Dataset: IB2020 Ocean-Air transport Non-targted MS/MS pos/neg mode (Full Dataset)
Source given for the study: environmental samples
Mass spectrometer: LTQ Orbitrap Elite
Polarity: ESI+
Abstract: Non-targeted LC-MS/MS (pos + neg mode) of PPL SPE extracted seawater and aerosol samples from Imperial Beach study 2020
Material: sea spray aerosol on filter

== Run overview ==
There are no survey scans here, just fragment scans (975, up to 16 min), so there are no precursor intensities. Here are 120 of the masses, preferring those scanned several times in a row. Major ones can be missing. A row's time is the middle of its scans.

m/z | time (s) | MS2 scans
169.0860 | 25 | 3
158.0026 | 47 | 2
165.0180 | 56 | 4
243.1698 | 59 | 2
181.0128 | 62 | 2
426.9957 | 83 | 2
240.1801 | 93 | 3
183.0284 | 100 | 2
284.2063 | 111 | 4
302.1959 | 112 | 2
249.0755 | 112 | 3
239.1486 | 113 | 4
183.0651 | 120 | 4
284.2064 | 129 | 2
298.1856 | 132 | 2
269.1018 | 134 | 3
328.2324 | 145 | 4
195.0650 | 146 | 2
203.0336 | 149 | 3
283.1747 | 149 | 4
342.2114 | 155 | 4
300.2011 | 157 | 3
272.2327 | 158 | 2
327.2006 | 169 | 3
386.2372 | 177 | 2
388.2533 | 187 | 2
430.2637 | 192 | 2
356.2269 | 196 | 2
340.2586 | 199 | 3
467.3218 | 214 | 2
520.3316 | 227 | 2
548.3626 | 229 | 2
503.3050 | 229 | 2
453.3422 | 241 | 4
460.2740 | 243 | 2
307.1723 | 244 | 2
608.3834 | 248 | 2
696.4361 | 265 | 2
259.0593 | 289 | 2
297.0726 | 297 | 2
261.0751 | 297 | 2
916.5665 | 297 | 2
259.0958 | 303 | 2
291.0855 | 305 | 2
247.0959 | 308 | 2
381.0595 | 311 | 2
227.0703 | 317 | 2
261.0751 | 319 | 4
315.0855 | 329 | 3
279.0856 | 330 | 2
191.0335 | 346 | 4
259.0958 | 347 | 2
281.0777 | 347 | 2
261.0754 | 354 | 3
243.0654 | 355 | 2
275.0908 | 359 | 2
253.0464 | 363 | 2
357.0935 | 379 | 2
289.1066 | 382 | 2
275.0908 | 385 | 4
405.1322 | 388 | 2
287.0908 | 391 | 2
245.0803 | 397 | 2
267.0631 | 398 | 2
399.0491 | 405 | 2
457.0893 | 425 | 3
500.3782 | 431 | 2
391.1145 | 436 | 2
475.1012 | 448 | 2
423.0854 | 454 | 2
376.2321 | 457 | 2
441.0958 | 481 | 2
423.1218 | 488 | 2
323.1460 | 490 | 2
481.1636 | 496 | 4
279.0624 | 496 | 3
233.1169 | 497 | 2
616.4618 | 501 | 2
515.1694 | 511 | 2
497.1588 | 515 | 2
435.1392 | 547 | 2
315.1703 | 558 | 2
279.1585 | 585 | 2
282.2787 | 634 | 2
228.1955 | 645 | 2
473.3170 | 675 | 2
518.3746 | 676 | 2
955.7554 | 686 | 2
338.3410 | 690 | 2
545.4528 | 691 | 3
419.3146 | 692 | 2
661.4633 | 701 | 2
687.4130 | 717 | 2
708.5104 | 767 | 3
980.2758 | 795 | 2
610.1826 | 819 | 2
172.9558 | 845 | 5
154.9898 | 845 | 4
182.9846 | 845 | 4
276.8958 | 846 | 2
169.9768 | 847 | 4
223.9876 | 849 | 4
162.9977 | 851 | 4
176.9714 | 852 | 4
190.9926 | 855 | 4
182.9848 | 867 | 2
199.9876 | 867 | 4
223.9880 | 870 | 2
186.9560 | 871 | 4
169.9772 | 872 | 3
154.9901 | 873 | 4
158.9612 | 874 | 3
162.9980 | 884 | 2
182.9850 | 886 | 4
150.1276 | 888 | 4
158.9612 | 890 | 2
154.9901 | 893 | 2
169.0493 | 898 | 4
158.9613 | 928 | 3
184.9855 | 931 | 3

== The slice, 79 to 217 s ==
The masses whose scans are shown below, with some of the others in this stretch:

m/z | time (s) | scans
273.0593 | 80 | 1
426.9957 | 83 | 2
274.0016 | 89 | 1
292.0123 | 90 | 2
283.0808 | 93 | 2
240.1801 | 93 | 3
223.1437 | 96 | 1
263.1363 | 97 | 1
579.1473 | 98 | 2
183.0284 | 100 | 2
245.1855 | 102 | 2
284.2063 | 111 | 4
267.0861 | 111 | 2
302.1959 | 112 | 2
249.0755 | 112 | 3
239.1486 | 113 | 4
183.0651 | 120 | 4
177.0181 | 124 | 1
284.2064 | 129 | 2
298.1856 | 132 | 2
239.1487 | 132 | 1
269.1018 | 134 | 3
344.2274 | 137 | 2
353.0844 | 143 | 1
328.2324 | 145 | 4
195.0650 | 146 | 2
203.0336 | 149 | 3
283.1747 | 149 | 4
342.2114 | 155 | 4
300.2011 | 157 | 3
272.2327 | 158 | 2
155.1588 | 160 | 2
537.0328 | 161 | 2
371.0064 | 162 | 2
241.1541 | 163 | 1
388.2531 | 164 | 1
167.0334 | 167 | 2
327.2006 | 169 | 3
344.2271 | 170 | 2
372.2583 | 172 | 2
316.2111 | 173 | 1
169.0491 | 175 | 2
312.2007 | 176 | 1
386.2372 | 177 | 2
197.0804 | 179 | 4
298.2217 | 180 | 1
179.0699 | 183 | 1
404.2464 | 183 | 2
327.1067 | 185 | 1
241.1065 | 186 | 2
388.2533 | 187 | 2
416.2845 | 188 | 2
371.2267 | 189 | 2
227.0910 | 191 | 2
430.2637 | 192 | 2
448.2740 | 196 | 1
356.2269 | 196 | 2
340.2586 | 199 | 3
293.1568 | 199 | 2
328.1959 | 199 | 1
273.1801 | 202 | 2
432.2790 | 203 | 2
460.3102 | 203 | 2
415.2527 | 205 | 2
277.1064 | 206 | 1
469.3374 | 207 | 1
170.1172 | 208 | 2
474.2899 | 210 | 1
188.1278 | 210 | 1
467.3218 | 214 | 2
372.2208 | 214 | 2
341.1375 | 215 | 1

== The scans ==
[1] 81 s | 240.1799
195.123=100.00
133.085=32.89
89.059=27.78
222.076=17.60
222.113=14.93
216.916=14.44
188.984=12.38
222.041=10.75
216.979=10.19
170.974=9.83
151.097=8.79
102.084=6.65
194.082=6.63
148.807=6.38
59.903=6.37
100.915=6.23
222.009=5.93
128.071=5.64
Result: Best ion formula, uncertain: C10H26NO5+.

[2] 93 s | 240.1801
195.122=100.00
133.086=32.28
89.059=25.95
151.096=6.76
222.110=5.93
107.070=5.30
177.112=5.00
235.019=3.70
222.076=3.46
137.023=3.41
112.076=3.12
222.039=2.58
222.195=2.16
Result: [M+NH4]+ of C10H22O5, probably 3,6,9,12-Tetraoxatetradecan-1-ol, CCOCCOCCOCCOCCO. Estimated probability 0.72. Class: Organooxygen compounds.
Fragment ions: 89.059 C4H9O2+; 107.070 C4H11O3+; 151.096 C6H15O4+ (loss of C4H11NO); 177.112 C8H17O4+; 195.122 C8H19O5+ (loss of C2H7N)
Chance of each structure for C10H22O5 [M+NH4]+: 3,6,9,12-Tetraoxatetradecan-1-ol, CCOCCOCCOCCOCCO, p=72%; not listed, p=28%

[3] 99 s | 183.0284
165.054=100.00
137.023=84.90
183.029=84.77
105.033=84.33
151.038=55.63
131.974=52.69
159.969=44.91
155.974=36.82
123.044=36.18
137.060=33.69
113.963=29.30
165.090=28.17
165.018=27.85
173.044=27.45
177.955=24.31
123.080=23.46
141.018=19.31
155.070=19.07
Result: Likely formula C8H6O5 ([M+H]+, ion C8H7O5+).

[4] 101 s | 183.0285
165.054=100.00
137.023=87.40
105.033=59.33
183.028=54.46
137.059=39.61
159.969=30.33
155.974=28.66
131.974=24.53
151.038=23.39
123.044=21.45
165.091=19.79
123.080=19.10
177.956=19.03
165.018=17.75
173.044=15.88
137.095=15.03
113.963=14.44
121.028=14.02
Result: Likely formula C8H6O5 ([M+H]+, ion C8H7O5+).

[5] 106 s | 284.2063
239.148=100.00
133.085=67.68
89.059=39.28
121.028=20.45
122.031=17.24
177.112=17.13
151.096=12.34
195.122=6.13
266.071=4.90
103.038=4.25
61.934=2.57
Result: Likely formula C12H26O6 ([M+NH4]+, ion C12H30NO6+). Estimated probability 0.90. Class: Organooxygen compounds.
Fragment ions: 89.059 C4H9O2+; 103.038 C4H7O3+; 133.085 C6H13O3+; 151.096 C6H15O4+; 195.122 C8H19O5+ (loss of C4H11NO); 239.148 C10H23O6+ (loss of C2H7N)
Chance of each structure for C12H26O6 [M+NH4]+: 3,6,9,12,15-Pentaoxaheptadecan-1-ol, CCOCCOCCOCCOCCOCCO, p=51%; not listed, p=49%

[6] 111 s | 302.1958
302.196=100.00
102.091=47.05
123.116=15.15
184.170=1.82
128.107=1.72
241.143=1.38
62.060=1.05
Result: [M+H]+ of C15H27NO5; best candidate, uncertain: CC1(C)CC(OC(=O)CCC(=O)O)CC(C)(C)N1CCO. Estimated probability 0.65.
Fragment ions: 102.091 C5H12NO+; 123.116 C9H15+; 302.196 precursor
Chance of each structure for C15H27NO5 [M+H]+: CC1(C)CC(OC(=O)CCC(=O)O)CC(C)(C)N1CCO, p=65%; CC1(C)CC(O)CC(C)(C)N1CCOC(=O)CCC(=O)O, p=5%; CCON1C(C)(C)CC(OC(=O)CCC(=O)O)CC1(C)C, p=4%; CC(O)N1C(C)(C)CC(OC(=O)CCC(=O)O)CC1(C)C, p=3%; not listed, p=23%

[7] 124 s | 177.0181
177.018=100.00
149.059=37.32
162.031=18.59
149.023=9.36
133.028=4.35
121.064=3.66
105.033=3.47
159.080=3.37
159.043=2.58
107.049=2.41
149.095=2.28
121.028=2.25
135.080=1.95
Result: Mass differences fit CO to 149.023, CO2 to 133.028.

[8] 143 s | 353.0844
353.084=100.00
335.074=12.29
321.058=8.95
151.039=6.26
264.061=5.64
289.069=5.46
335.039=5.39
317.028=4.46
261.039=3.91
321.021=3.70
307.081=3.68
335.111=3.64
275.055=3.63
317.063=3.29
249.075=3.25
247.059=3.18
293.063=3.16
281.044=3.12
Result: Formula candidates: C10H18N4O8P+ 0.19. Mass differences fit H2O to 335.074, CH4O to 321.058, 2 H2O to 317.063, C2H4O2 to 293.063.

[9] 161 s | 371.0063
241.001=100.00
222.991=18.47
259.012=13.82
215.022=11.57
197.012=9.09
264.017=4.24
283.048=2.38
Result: Likely metal adduct ion. Estimated probability 0.71.

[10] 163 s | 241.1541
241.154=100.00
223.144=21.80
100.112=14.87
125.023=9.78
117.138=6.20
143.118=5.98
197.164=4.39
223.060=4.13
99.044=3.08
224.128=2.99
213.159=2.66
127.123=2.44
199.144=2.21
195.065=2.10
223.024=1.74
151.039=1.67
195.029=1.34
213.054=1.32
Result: Likely formula C12H20N2O3 ([M+H]+, ion C12H21N2O3+). Estimated probability 0.80.
Fragment ions: 99.044 C5H7O2+; 100.112 C6H14N+; 117.138 C6H17N2+; 125.023 C6H5O3+; 127.123 C7H15N2+; 143.118 C7H15N2O+ (loss of C5H6O2); 197.164 C11H21N2O+ (loss of CO2); 199.144 C10H19N2O2+ (loss of C2H2O); 213.159 C11H21N2O2+ (loss of CO); 223.144 C12H19N2O2+ (loss of H2O); 224.128 C12H18NO3+ (loss of NH3); 241.154 precursor

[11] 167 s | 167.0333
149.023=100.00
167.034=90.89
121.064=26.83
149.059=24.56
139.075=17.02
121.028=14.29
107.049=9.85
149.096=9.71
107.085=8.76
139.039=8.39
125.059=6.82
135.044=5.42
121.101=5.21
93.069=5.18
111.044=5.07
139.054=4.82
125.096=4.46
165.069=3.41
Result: Likely formula C8H6O4 ([M+H]+, ion C8H7O4+). Estimated probability 0.78.
Fragment ions: 111.044 C6H7O2+ (loss of C2O2); 121.028 C7H5O2+ (loss of CH2O2); 139.039 C7H7O3+ (loss of CO); 149.023 C8H5O3+ (loss of H2O); 167.034 precursor

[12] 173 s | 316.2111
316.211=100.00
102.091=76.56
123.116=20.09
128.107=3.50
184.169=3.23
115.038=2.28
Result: Likely formula C16H29NO5 ([M+H]+, ion C16H30NO5+). Estimated probability 0.91. Class: Fatty Acyls.
Fragment ions: 102.091 C5H12NO+; 123.116 C9H15+; 128.107 C7H14NO+; 184.169 C11H22NO+; 316.211 precursor
Chance of each structure for C16H29NO5 [M+H]+: COC(=O)CCC(=O)OCCN1C(C)(C)CC(O)CC1(C)C, p=11%; CC1(C)CC(OC(=O)CCCC(=O)O)CC(C)(C)N1CCO (in silico), p=3%; COC(=O)CCC(=O)OC1CC(C)(C)N(CCO)C(C)(C)C1 (in silico), p=3%; not listed, p=83%

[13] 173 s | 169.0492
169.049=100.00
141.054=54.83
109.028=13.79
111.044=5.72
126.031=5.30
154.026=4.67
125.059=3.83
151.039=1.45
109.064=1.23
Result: Likely formula C8H8O4 ([M+H]+, ion C8H9O4+). Estimated probability 0.84.
Fragment ions: 109.028 C6H5O2+ (loss of C2H4O2); 111.044 C6H7O2+ (loss of C2H2O2); 125.059 C7H9O2+ (loss of CO2); 141.054 C7H9O3+ (loss of CO); 169.049 precursor

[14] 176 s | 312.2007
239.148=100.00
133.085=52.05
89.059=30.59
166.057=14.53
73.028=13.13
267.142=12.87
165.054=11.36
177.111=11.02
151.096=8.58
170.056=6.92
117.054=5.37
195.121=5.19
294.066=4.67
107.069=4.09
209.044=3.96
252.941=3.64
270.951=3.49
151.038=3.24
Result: Best ion formula, uncertain: C13H30NO7+. This scan alone may not settle the call. Estimated probability 0.81.
Fragment ions: 73.028 C3H5O2+; 89.059 C4H9O2+; 107.069 C4H11O3+; 117.054 C5H9O3+; 133.085 C6H13O3+; 151.096 C6H15O4+; 165.054 C9H9O3+; 177.111 C8H17O4+; 195.121 C8H19O5+; 239.148 C10H23O6+ (loss of C3H7NO); 267.142 C11H23O7+ (loss of C2H7N)
Chance of each structure for C13H26O7 [M+NH4]+: COCCOCCOCCOCCOCCC(=O)OC, p=34%; CCOC(=O)COCCOCCOCCOCCOC, p=3%; not listed, p=63%

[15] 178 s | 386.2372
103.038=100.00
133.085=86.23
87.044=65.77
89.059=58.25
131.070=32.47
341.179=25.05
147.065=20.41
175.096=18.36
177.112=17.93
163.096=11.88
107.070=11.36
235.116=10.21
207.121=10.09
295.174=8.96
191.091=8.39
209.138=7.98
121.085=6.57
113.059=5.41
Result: Likely formula C16H32O9 ([M+NH4]+, ion C16H36NO9+). Estimated probability 0.96.
Fragment ions: 87.044 C4H7O2+; 89.059 C4H9O2+; 103.038 C4H7O3+; 107.070 C4H11O3+; 113.059 C6H9O2+; 121.085 C5H13O3+; 131.070 C6H11O3+; 133.085 C6H13O3+; 147.065 C6H11O4+; 163.096 C7H15O4+; 175.096 C8H15O4+; 177.112 C8H17O4+; 191.091 C8H15O5+; 207.121 C9H19O5+; 209.138 C9H21O5+; 295.174 C13H27O7+ (loss of C3H9NO2); 341.179 C14H29O9+ (loss of C2H7N)
Chance of each structure for C16H32O9 [M+NH4]+: CCOC(=O)COCCOCCOCCOCCOCCOCCO, p=14%; not listed, p=86%

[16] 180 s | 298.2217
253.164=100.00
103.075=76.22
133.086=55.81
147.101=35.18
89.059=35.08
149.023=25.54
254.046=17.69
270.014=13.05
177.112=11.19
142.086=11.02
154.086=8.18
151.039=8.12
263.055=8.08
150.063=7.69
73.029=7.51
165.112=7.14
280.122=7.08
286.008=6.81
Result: Likely formula C13H28O6 ([M+NH4]+, ion C13H32NO6+). Estimated probability 0.85.
Fragment ions: 73.029 C3H5O2+; 89.059 C4H9O2+; 103.075 C5H11O2+; 133.086 C6H13O3+; 147.101 C7H15O3+; 154.086 C8H12NO2+; 165.112 C7H17O4+; 253.164 C11H25O6+ (loss of C2H7N)

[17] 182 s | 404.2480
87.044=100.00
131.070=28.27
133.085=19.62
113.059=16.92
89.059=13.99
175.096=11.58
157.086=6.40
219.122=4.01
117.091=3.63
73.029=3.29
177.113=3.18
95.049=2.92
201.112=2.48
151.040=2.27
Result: Best ion formula, uncertain: C16H38NO10+. This ion alone may not settle the call. Estimated probability 0.88.
Fragment ions: 87.044 C4H7O2+; 89.059 C4H9O2+; 113.059 C6H9O2+; 131.070 C6H11O3+; 133.085 C6H13O3+; 157.086 C8H13O3+; 175.096 C8H15O4+; 219.122 C10H19O5+

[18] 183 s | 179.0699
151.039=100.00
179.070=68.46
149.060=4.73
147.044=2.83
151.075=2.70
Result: Ion formula C10H11O3+; adduct and structure open. Estimated probability 1.00.
Fragment ions: 149.060 C9H9O2+ (loss of CH2O); 151.039 C8H7O3+ (loss of C2H4); 179.070 precursor

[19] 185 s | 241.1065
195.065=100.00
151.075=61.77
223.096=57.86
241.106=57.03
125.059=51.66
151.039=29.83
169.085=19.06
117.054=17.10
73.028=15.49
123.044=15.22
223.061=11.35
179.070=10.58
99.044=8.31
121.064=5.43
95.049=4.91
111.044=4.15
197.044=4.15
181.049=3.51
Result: Likely formula C12H16O5 ([M+H]+, ion C12H17O5+). Estimated probability 0.96.
Fragment ions: 73.028 C3H5O2+; 95.049 C6H7O+; 99.044 C5H7O2+; 111.044 C6H7O2+; 117.054 C5H9O3+; 121.064 C8H9O+; 123.044 C7H7O2+; 125.059 C7H9O2+; 151.039 C8H7O3+ (loss of C4H10O2); 151.075 C9H11O2+ (loss of C3H6O3); 169.085 C9H13O3+ (loss of C3H4O2); 179.070 C10H11O3+ (loss of C2H6O2); 195.065 C10H11O4+ (loss of C2H6O); 197.044 C9H9O5+ (loss of C3H8); 223.096 C12H15O4+ (loss of H2O); 241.106 precursor

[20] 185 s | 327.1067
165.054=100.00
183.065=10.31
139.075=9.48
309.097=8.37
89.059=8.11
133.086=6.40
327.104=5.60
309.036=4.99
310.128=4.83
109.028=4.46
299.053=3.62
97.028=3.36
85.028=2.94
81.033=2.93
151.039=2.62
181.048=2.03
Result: Ion formula C15H19O8+; adduct and structure open. Estimated probability 1.00.
Fragment ions: 89.059 C4H9O2+; 109.028 C6H5O2+; 133.086 C6H13O3+; 139.075 C8H11O2+; 165.054 C9H9O3+; 183.065 C9H11O4+; 327.104 precursor
Chance of each structure for C15H20O9 [M+H-H2O]+: COc1ccc(C(=O)OCC2OC(O)C(O)C(O)C2O)cc1OC (in silico), p=11%; not listed, p=89%

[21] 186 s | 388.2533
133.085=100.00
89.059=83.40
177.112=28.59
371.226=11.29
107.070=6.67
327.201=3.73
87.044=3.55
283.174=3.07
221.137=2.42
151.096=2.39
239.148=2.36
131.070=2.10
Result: C16H34O9, seen as [M+NH4]+; assigned to Octaethylene glycol, OCCOCCOCCOCCOCCOCCOCCOCCO. Estimated probability 0.90. Class: Organooxygen compounds.
Fragment ions: 89.059 C4H9O2+; 107.070 C4H11O3+; 133.085 C6H13O3+; 177.112 C8H17O4+; 371.226 C16H35O9+ (loss of NH3)
Chance of each structure for C16H34O9 [M+NH4]+: Octaethylene glycol, OCCOCCOCCOCCOCCOCCOCCOCCO, p=90%; not listed, p=10%

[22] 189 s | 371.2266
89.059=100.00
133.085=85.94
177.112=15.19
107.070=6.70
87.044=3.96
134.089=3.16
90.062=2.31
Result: Appears at about the same time as scan 21, and together they fit one molecule, C16H34O9, as [M+NH4]+ there and [M+H]+ here. The ion is then C16H35O9+.
Fragment ions: 89.059 C4H9O2+; 107.070 C4H11O3+; 133.085 C6H13O3+; 177.112 C8H17O4+

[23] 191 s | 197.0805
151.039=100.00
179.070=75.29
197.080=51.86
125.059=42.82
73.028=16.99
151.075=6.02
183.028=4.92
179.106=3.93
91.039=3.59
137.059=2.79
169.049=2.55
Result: [M+H]+ of C10H12O4; best candidate, uncertain: beta-Hydroxypropiovanillone, COc1cc(C(=O)CCO)ccc1O. Estimated probability 0.57. Class: Organooxygen compounds.
Fragment ions: 73.028 C3H5O2+; 125.059 C7H9O2+ (loss of C3H4O2); 151.039 C8H7O3+ (loss of C2H6O); 151.075 C9H11O2+ (loss of CH2O2); 179.070 C10H11O3+ (loss of H2O); 197.080 precursor
Chance of each structure for C10H12O4 [M+H]+: beta-Hydroxypropiovanillone, COc1cc(C(=O)CCO)ccc1O, p=57%; 3-hydroxy-1-(3-hydroxy-4-methoxyphenyl)propan-1-one, COc1ccc(C(=O)CCO)cc1O, p=3%; not listed, p=40%

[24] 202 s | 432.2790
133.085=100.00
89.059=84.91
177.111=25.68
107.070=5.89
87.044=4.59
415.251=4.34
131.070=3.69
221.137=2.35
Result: [M+NH4]+ of C18H38O10, probably Nonaethylene glycol, OCCOCCOCCOCCOCCOCCOCCOCCOCCO. Estimated probability 0.88. Class: Organooxygen compounds.
Fragment ions: 87.044 C4H7O2+; 89.059 C4H9O2+; 107.070 C4H11O3+; 133.085 C6H13O3+; 177.111 C8H17O4+; 415.251 C18H39O10+ (loss of NH3)
Chance of each structure for C18H38O10 [M+NH4]+: Nonaethylene glycol, OCCOCCOCCOCCOCCOCCOCCOCCOCCO, p=88%; not listed, p=12%

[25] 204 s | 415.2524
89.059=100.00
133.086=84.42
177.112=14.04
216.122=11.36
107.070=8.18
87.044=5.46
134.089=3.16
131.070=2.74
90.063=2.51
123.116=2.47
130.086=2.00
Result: Appears at about the same time as scan 24, and the two masses fit one molecule, C18H38O10, as [M+NH4]+ there and [M+H]+ here. Tentative: Nonaethylene glycol (C18H38O10, [M+H]+), OCCOCCOCCOCCOCCOCCOCCOCCOCCO, or a close isomer. Belongs to Organooxygen compounds.
Fragment ions: 87.044 C4H7O2+; 89.059 C4H9O2+; 107.070 C4H11O3+; 131.070 C6H11O3+; 133.086 C6H13O3+; 177.112 C8H17O4+

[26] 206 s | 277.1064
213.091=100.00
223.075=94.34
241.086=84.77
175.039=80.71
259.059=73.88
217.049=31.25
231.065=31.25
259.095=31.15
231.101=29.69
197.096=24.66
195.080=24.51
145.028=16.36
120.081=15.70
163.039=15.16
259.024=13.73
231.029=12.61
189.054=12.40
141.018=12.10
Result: Level 4: C15H16O5 | [M+H]+.
Fragment ions: 141.018 C6H5O4+; 145.028 C9H5O2+; 163.039 C9H7O3+; 175.039 C10H7O3+; 189.054 C11H9O3+ (loss of C4H8O2); 195.080 C14H11O+; 197.096 C14H13O+ (loss of CH4O4); 213.091 C14H13O2+ (loss of CH2O2 + H2O); 217.049 C12H9O4+ (loss of C3H8O); 223.075 C15H11O2+ (loss of 3 H2O); 231.065 C13H11O4+ (loss of C2H6O); 231.101 C14H15O3+ (loss of CH2O2); 241.086 C15H13O3+ (loss of 2 H2O); 259.095 C15H15O4+ (loss of H2O)

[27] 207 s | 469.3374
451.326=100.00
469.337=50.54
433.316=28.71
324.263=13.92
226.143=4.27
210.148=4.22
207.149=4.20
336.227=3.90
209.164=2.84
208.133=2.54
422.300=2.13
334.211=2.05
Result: Likely formula C24H44N4O5 ([M+H]+, ion C24H45N4O5+). Estimated probability 0.97.
Fragment ions: 207.149 C12H19N2O+; 210.148 C12H20NO2+; 226.143 C12H20NO3+; 324.263 C18H34N3O2+; 433.316 C24H41N4O3+ (loss of 2 H2O); 451.326 C24H43N4O4+ (loss of H2O); 469.337 precursor

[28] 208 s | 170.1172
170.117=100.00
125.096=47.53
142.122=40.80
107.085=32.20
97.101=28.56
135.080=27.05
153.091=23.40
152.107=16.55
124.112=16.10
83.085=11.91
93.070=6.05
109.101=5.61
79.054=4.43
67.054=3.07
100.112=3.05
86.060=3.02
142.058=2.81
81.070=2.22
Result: Ion formula C9H16NO2+; adduct and structure open. Estimated probability 1.00.
Fragment ions: 67.054 C5H7+; 79.054 C6H7+ (loss of C3H9NO2); 81.070 C6H9+ (loss of C3H7NO2); 83.085 C6H11+ (loss of C3H5NO2); 86.060 C4H8NO+ (loss of C5H8O); 93.070 C7H9+ (loss of C2H7NO2); 97.101 C7H13+ (loss of C2H3NO2); 100.112 C6H14N+ (loss of C3H2O2); 107.085 C8H11+ (loss of CH5NO2); 109.101 C8H13+ (loss of CH3NO2); 124.112 C8H14N+ (loss of CH2O2); 125.096 C8H13O+ (loss of CH3NO); 135.080 C9H11O+ (loss of H2O + NH3); 142.122 C8H16NO+ (loss of CO); 152.107 C9H14NO+ (loss of H2O); 153.091 C9H13O2+ (loss of NH3); 170.117 precursor

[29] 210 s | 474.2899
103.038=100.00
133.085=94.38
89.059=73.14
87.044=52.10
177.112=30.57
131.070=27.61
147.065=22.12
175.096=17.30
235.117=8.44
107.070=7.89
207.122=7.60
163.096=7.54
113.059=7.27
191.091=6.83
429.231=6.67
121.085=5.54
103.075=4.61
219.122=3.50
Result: Likely formula C20H40O11 ([M+NH4]+, ion C20H44NO11+). Estimated probability 0.98.
Fragment ions: 87.044 C4H7O2+; 89.059 C4H9O2+; 103.038 C4H7O3+; 103.075 C5H11O2+; 107.070 C4H11O3+; 113.059 C6H9O2+; 121.085 C5H13O3+; 131.070 C6H11O3+; 133.085 C6H13O3+; 147.065 C6H11O4+; 163.096 C7H15O4+; 175.096 C8H15O4+; 177.112 C8H17O4+; 191.091 C8H15O5+; 207.122 C9H19O5+; 235.117 C10H19O6+; 429.231 C18H37O11+ (loss of C2H7N)
Chance of each structure for C20H40O11 [M+NH4]+: CCOC(=O)COCCOCCOCCOCCOCCOCCOCCOCCO (in silico), p=19%; not listed, p=81%

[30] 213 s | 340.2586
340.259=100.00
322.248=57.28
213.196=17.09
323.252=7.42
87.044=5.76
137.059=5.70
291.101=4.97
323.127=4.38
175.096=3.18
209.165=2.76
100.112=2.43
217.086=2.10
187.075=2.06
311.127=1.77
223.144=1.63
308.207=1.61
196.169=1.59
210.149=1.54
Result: Likely formula C18H33N3O3 ([M+H]+, ion C18H34N3O3+). Estimated probability 0.93. Class: Lactams.
Fragment ions: 87.044 C4H7O2+; 100.112 C6H14N+; 137.059 C8H9O2+; 209.165 C12H21N2O+; 213.196 C12H25N2O+; 322.248 C18H32N3O2+ (loss of H2O); 340.259 precursor
Chance of each structure for C18H33N3O3 [M+H]+: O=C1CCCCCNC(=O)CCCCC(=O)NCCCCCCN1 (in silico), p=18%; O=C1CCCCCNC(=O)CCCCCNC(=O)CCCCCN1, p=16%; not listed, p=66%

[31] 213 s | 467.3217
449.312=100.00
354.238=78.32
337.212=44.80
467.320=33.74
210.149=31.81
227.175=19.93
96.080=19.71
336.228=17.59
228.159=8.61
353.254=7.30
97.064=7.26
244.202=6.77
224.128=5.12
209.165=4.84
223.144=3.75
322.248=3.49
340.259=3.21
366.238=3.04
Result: Likely formula C24H42N4O5 ([M+H]+, ion C24H43N4O5+). Estimated probability 0.79.
Fragment ions: 96.080 C6H10N+; 97.064 C6H9O+; 209.165 C12H21N2O+; 210.149 C12H20NO2+; 224.128 C12H18NO3+; 227.175 C12H23N2O2+; 228.159 C12H22NO3+; 244.202 C12H26N3O2+; 336.228 C18H30N3O3+; 337.212 C18H29N2O4+; 353.254 C18H33N4O3+; 354.238 C18H32N3O4+; 449.312 C24H41N4O4+ (loss of H2O); 467.320 precursor

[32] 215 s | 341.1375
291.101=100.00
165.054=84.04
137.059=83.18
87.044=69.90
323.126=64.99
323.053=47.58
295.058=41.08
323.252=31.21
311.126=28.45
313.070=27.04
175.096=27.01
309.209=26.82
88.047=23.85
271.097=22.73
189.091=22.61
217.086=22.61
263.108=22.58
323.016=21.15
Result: Ion formula C20H21O5+; adduct and structure open. Estimated probability 0.99.
Fragment ions: 87.044 C4H7O2+; 137.059 C8H9O2+; 165.054 C9H9O3+; 175.096 C8H15O4+; 189.091 C12H13O2+; 217.086 C13H13O3+; 291.101 C19H15O3+; 311.126 C19H19O4+ (loss of CH2O); 323.126 C20H19O4+ (loss of H2O)

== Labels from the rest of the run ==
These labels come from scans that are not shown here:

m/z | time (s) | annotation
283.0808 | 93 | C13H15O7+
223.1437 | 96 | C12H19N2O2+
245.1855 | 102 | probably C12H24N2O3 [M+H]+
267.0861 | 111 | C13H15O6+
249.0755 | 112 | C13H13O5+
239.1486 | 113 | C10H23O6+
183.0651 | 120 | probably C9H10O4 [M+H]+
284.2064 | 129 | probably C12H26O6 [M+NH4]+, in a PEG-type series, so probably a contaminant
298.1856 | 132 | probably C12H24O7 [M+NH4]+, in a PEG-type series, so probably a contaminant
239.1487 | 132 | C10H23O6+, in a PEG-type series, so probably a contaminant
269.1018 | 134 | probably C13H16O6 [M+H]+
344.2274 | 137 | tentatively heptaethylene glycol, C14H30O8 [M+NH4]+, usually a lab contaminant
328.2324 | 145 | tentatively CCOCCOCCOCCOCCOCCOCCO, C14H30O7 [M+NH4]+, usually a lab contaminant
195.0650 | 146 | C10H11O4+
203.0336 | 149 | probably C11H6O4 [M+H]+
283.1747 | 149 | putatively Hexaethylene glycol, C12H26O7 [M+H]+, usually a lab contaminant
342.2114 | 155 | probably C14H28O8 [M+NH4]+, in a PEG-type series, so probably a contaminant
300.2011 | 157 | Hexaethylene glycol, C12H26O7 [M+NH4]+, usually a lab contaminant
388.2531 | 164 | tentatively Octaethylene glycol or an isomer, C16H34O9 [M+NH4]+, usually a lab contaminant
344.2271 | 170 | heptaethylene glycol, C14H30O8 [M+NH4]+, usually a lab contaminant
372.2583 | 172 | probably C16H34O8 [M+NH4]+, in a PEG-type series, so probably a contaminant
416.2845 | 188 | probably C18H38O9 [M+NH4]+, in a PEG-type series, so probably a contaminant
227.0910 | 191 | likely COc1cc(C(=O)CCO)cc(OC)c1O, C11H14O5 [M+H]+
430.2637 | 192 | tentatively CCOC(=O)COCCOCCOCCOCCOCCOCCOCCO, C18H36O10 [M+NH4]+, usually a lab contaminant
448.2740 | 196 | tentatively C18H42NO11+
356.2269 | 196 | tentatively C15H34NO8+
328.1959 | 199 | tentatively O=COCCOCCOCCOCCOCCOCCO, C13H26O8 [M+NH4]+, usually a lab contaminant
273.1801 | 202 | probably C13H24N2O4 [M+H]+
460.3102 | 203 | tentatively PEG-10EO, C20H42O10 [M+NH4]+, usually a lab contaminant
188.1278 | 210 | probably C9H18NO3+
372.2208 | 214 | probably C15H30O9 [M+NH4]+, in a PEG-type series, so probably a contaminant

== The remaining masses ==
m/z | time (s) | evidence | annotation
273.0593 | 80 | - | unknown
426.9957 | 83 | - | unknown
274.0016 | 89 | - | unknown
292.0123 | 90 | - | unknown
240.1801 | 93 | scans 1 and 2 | likely 3,6,9,12-Tetraoxatetradecan-1-ol, C10H22O5 [M+NH4]+, usually a lab contaminant
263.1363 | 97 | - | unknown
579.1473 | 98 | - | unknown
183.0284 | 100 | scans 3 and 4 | probably C8H6O5 [M+H]+
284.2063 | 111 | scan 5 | probably C12H26O6 [M+NH4]+, in a PEG-type series, so probably a contaminant
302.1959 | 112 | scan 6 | tentatively CC1(C)CC(OC(=O)CCC(=O)O)CC(C)(C)N1CCO, C15H27NO5 [M+H]+, usually a lab contaminant
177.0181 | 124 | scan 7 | unknown
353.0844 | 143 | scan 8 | unknown
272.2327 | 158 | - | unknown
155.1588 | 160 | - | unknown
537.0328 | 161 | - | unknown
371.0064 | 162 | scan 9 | probably a metal adduct ion
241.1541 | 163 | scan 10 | probably C12H20N2O3 [M+H]+
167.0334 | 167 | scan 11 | probably C8H6O4 [M+H]+
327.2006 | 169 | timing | probably [M+H]+ of the molecule that gives 344.2271 (heptaethylene glycol), usually a lab contaminant
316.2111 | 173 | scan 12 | probably C16H29NO5 [M+H]+
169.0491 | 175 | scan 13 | probably C8H8O4 [M+H]+
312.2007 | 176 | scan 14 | tentatively C13H30NO7+
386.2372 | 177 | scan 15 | probably C16H32O9 [M+NH4]+, in a PEG-type series, so probably a contaminant
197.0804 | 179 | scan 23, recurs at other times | tentatively beta-Hydroxypropiovanillone, C10H12O4 [M+H]+ (perhaps background, or a peak's tail)
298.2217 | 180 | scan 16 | probably C13H28O6 [M+NH4]+
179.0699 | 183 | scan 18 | C10H11O3+
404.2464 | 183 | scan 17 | tentatively C16H38NO10+
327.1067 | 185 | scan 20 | C15H19O8+
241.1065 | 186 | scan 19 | probably C12H16O5 [M+H]+
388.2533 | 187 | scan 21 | Octaethylene glycol, C16H34O9 [M+NH4]+, usually a lab contaminant
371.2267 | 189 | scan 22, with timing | probably [M+H]+ of the molecule that gives 388.2533 (Octaethylene glycol), usually a lab contaminant
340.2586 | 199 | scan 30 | probably C18H33N3O3 [M+H]+
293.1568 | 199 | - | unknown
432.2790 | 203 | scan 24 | likely Nonaethylene glycol, C18H38O10 [M+NH4]+, usually a lab contaminant
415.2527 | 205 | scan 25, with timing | probably [M+H]+ of the molecule that gives 432.2790 (likely Nonaethylene glycol), usually a lab contaminant
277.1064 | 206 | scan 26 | probably C15H16O5 [M+H]+
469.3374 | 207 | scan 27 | probably C24H44N4O5 [M+H]+
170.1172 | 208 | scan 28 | C9H16NO2+
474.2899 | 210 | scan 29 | probably C20H40O11 [M+NH4]+, in a PEG-type series, so probably a contaminant
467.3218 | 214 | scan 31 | probably C24H42N4O5 [M+H]+
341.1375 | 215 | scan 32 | C20H21O5+

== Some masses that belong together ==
- At 170 s, 2 masses probably come from one molecule, heptaethylene glycol (C14H30O8), usually a lab contaminant: 344.2271 [M+NH4]+ and 327.2006 [M+H]+.
- At 187 s, 2 masses probably come from one molecule, Octaethylene glycol (C16H34O9), usually a lab contaminant: 388.2533 [M+NH4]+ and 371.2267 [M+H]+.
- At 203 s, 2 masses probably come from one molecule, likely Nonaethylene glycol (C18H38O10), usually a lab contaminant: 432.2790 [M+NH4]+ and 415.2527 [M+H]+.